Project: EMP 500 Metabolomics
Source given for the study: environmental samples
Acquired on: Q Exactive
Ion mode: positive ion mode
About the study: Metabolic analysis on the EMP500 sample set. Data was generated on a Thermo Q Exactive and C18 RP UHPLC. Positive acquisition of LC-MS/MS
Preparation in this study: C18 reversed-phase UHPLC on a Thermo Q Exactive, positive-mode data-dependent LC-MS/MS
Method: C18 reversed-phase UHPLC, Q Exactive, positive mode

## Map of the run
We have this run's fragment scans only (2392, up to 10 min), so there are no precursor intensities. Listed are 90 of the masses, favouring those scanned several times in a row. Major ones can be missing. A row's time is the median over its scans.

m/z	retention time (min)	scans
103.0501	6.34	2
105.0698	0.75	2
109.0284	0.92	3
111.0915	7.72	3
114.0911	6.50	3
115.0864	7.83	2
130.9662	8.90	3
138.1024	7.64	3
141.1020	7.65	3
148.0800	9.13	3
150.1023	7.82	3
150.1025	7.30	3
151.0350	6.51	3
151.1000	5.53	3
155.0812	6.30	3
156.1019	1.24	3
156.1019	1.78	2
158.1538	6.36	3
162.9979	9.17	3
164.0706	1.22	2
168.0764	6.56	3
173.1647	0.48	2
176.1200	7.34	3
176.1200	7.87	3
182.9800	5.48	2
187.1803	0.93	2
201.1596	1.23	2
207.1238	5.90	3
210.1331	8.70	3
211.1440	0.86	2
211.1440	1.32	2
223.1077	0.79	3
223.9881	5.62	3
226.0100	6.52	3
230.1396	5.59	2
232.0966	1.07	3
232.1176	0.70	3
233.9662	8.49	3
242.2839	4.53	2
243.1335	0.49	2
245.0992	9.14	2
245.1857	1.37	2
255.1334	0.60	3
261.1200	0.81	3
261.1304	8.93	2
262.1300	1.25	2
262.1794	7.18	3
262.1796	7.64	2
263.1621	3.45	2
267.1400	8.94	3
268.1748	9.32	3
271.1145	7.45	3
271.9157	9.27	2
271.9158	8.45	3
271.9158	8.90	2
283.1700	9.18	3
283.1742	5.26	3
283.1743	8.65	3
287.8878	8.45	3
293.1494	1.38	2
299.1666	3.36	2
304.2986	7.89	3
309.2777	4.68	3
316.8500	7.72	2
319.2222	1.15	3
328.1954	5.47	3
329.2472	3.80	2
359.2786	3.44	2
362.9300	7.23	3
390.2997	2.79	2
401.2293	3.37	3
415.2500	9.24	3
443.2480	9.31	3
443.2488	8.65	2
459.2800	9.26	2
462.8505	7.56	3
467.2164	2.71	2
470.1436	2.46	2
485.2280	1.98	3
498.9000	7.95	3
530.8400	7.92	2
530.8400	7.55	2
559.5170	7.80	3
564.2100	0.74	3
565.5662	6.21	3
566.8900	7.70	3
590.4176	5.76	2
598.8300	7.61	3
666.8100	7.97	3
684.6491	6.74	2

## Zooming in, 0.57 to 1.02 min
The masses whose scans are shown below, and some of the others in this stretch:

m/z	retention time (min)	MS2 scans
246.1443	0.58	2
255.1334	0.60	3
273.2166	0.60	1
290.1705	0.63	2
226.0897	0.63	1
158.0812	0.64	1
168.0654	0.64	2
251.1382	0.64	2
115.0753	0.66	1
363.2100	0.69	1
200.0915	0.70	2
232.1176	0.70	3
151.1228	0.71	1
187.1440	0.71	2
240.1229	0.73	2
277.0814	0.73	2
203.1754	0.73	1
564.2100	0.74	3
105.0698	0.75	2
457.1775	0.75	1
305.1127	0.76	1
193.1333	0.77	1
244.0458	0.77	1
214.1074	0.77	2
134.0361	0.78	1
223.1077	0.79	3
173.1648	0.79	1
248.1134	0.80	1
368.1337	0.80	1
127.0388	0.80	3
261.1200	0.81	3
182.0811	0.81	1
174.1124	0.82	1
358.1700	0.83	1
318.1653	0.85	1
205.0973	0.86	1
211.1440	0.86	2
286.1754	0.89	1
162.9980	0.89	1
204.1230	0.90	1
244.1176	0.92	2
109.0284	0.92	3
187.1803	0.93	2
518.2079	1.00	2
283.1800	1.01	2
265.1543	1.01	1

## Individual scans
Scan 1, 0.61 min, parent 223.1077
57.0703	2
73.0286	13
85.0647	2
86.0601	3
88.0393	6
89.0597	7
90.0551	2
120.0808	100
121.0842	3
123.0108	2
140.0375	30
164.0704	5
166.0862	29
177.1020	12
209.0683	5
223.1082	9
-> Fragment formulas: 177.1020 C10H13N2O+, 166.0862 C9H12NO2+, 120.0808 C8H10N+. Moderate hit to Glycyl-L-phenylalanine, NCC(=O)NC(Cc1ccccc1)C(=O)O; C11H14N2O3 as [M+H]+. The formula is firmer than the structure. (Organic acids and derivatives > Carboxylic acids and derivatives)

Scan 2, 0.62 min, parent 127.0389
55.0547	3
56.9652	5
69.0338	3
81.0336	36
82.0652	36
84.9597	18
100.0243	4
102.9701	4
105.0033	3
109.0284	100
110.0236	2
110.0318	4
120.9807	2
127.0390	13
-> Assigned product ions: 109.0284 C6H5O2+, 81.0336 C5H5O+. The ion is C6H7O3+. Confidence 1.00.

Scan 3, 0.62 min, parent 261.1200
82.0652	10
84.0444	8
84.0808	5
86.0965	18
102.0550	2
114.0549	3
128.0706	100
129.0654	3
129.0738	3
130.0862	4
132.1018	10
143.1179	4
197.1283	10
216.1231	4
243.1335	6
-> Small ions: 132.1018 C6H14NO2+, 128.0706 C6H10NO2+, 86.0965 C5H12N+, 84.0444 C4H6NO+, 82.0652 C5H8N+. Commonly read as 86.0965 (leucine or isoleucine immonium), though other structures fit. Ranked ion formulas (unconfirmed): C7H22N2O6P+ 0.09.

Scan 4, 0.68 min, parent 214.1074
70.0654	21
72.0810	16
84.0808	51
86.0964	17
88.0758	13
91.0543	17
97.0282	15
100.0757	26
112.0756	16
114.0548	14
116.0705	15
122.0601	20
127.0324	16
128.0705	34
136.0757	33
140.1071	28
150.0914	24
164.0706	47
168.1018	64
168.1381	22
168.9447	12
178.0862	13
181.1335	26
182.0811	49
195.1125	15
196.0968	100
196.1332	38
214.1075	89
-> Fragments: 196.0968 C10H14NO3+, 168.1018 C9H14NO2+, 84.0808 C5H10N+. Ion C10H16NO4+, likely [M+H]+ of C10H15NO4; structure open. Confidence 0.84.

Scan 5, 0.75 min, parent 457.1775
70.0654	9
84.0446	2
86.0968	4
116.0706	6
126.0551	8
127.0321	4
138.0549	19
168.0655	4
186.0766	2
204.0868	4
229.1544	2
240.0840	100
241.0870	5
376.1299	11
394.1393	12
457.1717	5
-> Small ions: 138.0549 C7H8NO2+, 126.0551 C6H8NO2+, 116.0706 C5H10NO2+, 70.0654 C4H8N+. Ranked ion formulas (unconfirmed): C17H34N2O8PS+ 0.10.

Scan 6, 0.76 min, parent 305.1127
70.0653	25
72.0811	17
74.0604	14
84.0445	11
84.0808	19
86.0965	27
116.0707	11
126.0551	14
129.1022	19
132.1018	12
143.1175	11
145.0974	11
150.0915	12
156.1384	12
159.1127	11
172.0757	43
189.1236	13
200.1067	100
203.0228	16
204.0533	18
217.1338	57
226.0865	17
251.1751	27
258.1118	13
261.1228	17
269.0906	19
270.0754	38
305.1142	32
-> Assigned product ions: 270.0754 C15H12NO4+, 217.1338 C13H17N2O+, 200.1067 C13H14NO+, 172.0757 C11H10NO+. Best ion formula, uncertain: C15H17N2O5+. Confidence 0.59.

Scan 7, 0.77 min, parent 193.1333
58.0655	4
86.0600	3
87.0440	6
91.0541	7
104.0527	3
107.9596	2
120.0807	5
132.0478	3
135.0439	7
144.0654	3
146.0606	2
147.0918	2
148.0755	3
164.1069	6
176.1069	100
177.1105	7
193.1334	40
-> Peaks explained: 176.1069 C11H14NO+, 164.1069 C10H14NO+, 120.0807 C8H10N+, 91.0541 C7H7+. Ion C11H17N2O+, likely [M+H]+ of C11H16N2O; structure open. Confidence 0.94.
Possible structures for C11H16N2O [M+H]+ (probability):
  N-(3-aminopropyl)-2-phenylacetamide, NCCCNC(=O)Cc1ccccc1 (in silico), p=0.18
  none of these, p=0.82

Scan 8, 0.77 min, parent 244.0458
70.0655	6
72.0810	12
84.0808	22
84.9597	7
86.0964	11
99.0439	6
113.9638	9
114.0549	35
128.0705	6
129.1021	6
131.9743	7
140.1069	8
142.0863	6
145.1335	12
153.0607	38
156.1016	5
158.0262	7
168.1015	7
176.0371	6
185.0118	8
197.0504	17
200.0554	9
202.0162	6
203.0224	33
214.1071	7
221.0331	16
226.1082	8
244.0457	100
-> Mass differences fit CO2 to 200.0554. Small ions: 114.0549 C5H8NO2+, 99.0439 C5H7O2+, 70.0655 C4H8N+. Commonly read as 70.0655 (proline immonium), though other structures fit.

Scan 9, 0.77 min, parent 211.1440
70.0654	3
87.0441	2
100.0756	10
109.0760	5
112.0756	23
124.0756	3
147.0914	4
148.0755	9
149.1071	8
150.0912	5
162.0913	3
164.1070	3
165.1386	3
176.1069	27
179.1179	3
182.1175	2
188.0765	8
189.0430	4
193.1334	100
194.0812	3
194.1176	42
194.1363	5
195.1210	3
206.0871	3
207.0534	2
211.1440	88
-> Peaks explained: 194.1176 C11H16NO2+, 193.1334 C11H17N2O+. The ion is C11H19N2O2+. Confidence 1.00.

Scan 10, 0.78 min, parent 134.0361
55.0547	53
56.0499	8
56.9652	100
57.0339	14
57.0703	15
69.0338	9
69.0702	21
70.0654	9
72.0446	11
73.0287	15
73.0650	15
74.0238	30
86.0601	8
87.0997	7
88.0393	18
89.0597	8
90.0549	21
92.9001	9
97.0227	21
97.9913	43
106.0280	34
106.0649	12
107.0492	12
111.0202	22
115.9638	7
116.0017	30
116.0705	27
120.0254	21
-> Small ions: 73.0650 C4H9O+, 73.0287 C3H5O2+, 69.0702 C5H9+, 57.0703 C4H9+, 55.0547 C4H7+.

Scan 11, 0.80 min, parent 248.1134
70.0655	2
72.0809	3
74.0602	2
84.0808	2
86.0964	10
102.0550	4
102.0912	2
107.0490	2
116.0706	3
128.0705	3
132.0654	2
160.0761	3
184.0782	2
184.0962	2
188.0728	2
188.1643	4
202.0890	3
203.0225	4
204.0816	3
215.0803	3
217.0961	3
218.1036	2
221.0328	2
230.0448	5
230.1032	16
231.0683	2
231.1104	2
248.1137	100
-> Mass differences fit H2O to 230.1032, C5H8O4 to 116.0706, C6H10O4 to 102.0550, C6H8O6 to 72.0809. Best ion formula, uncertain: C10H18NO6+. This ion alone may not settle the call. Confidence 0.74.

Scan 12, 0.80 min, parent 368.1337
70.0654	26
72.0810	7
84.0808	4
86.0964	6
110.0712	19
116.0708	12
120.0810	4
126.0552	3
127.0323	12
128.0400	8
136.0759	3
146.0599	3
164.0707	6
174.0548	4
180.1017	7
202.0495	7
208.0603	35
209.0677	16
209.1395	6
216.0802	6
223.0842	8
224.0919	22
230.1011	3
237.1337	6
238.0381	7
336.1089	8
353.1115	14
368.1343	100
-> Mass differences fit CH4O to 336.1089. Small ions: 116.0708 C5H10NO2+, 110.0712 C5H8N3+, 86.0964 C5H12N+, 72.0810 C4H10N+, 70.0654 C4H8N+. Commonly read as 110.0712 (histidine immonium), 86.0964 (leucine or isoleucine immonium), 70.0654 (proline immonium), though other structures fit.

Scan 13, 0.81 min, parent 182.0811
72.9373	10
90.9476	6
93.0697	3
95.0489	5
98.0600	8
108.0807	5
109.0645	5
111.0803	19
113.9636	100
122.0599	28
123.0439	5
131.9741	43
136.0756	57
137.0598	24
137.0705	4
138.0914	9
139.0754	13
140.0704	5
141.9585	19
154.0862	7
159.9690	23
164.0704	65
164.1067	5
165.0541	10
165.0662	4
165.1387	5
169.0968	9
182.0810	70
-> Mass differences fit H2O to 164.0704, CH3NO to 137.0598, CH2O2 to 136.0756, C2H4O2 to 122.0599. Ion C9H12NO3+, likely [M+H]+ of C9H11NO3; structure open. Confidence 0.82.

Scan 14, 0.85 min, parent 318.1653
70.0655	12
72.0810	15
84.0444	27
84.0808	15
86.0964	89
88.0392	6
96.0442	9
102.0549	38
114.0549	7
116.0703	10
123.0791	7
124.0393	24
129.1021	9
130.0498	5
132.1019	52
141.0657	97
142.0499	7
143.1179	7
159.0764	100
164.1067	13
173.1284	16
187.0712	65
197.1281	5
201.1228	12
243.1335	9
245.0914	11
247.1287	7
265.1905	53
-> Assigned product ions: 187.0712 C7H11N2O4+, 159.0764 C6H11N2O3+, 141.0657 C6H9N2O2+, 86.0964 C5H12N+. Ion C13H24N3O6+, likely [M+H]+ of C13H23N3O6; structure open. Confidence 0.97.

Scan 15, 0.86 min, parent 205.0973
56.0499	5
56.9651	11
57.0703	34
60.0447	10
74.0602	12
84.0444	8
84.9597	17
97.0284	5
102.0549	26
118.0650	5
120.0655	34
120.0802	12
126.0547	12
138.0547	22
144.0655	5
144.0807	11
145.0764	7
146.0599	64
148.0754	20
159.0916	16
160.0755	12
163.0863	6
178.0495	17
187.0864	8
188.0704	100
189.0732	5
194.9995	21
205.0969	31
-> Fragments: 188.0704 C11H10NO2+, 148.0754 C9H10NO+, 146.0599 C9H8NO+, 138.0547 C7H8NO2+, 102.0549 C4H8NO2+, 57.0703 C4H9+. Ion C11H13N2O2+, likely [M+H]+ of C11H12N2O2; structure open. Confidence 1.00.
Possible structures for C11H12N2O2 [M+H]+ (probability):
  Tryptophan, NC(Cc1c[nH]c2ccccc12)C(=O)O, p=0.46
  2-(1H-indol-3-ylmethylamino)acetic acid, O=C(O)CNCc1c[nH]c2ccccc12, p=0.07
  none of these, p=0.47

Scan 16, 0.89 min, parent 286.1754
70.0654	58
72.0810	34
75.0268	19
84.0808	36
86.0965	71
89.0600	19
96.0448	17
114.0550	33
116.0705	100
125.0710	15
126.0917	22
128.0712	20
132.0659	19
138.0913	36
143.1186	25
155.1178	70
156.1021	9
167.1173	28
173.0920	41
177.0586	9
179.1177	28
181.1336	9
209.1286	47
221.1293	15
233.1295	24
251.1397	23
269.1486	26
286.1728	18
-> Assigned ions: 209.1286 C11H17N2O2+, 173.0920 C7H13N2O3+, 155.1178 C8H15N2O+, 116.0705 C5H10NO2+, 86.0965 C5H12N+, 70.0654 C4H8N+. Best ion formula, uncertain: C13H24N3O4+. Confidence 0.59.
Possible structures for C13H23N3O4 [M+H]+ (probability):
  CC(C)CC(N)C(=O)NCC(=O)N1CCCC1C(=O)O, p=0.21
  Leu-Pro-Gly, CC(C)CC(N)C(=O)N1CCCC1C(=O)NCC(=O)O, p=0.07
  Ile-Gly-Pro, CCC(C)C(N)C(=O)NCC(=O)N1CCCC1C(=O)O, p=0.07
  Gly-Leu-Pro, CC(C)CC(NC(=O)CN)C(=O)N1CCCC1C(=O)O, p=0.04
  none of these, p=0.61

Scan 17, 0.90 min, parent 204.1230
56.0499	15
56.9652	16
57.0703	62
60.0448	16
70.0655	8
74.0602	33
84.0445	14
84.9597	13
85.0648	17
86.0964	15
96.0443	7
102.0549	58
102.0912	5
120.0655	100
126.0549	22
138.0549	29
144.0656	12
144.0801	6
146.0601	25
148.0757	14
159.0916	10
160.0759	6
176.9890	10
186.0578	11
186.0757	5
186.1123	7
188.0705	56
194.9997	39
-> Fragments: 120.0655 C4H10NO3+, 102.0549 C4H8NO2+, 74.0602 C3H8NO+, 57.0703 C4H9+. The ion is C9H18NO4+. Confidence 1.00. Class: Carboxylic acids and derivatives.

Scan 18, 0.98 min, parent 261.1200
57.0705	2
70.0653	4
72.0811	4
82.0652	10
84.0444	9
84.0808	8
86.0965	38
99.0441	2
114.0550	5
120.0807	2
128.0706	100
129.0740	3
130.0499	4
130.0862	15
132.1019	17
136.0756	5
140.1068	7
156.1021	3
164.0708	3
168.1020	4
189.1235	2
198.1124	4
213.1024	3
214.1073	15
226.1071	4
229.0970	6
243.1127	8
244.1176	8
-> Small ions: 132.1019 C6H14NO2+, 130.0862 C6H12NO2+, 128.0706 C6H10NO2+, 86.0965 C5H12N+, 82.0652 C5H8N+. Commonly read as 86.0965 (leucine or isoleucine immonium), though other structures fit. Ranked ion formulas (unconfirmed): C7H22N2O6P+ 0.08.

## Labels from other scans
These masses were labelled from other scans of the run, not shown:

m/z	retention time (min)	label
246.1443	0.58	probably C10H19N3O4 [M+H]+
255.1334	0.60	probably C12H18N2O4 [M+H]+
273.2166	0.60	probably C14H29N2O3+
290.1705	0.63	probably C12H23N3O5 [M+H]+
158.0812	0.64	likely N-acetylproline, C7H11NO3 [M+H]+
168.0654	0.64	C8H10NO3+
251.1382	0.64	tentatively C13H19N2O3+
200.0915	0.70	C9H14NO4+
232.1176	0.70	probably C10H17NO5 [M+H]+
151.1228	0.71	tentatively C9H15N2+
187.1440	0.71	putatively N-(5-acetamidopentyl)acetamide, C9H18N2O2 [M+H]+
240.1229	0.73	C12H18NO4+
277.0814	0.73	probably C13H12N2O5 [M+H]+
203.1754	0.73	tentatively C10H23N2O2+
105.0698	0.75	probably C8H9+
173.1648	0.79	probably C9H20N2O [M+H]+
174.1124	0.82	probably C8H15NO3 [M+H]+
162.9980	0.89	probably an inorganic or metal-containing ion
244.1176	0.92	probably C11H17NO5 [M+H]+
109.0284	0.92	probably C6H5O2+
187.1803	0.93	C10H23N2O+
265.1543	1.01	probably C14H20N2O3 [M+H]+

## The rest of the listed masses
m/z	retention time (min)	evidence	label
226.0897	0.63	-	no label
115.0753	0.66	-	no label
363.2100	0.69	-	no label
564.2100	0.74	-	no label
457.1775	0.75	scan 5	no label
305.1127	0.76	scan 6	tentatively C15H17N2O5+
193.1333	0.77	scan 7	probably C11H16N2O [M+H]+
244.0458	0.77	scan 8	no label
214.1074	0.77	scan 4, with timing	probably [M+H-H2O]+ of the molecule that gives 232.1176 (C10H17NO5)
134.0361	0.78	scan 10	no label
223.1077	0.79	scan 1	tentatively Glycyl-L-phenylalanine or an isomer, C11H14N2O3 [M+H]+
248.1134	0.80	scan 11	tentatively C10H18NO6+
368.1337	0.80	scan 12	no label
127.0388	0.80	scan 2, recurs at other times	C6H7O3+ (perhaps background, or a peak's tail)
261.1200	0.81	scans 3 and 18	no label
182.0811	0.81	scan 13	probably C9H11NO3 [M+H]+
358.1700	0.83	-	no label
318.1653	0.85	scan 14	probably C13H23N3O6 [M+H]+
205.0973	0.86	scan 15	probably C11H12N2O2 [M+H]+
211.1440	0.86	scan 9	C11H19N2O2+
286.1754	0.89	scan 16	tentatively C13H24N3O4+
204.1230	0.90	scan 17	C9H18NO4+
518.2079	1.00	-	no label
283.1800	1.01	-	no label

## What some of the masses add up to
- At 0.70 min, 2 masses probably come from one molecule, C10H17NO5: 232.1176 [M+H]+ and 214.1074 [M+H-H2O]+.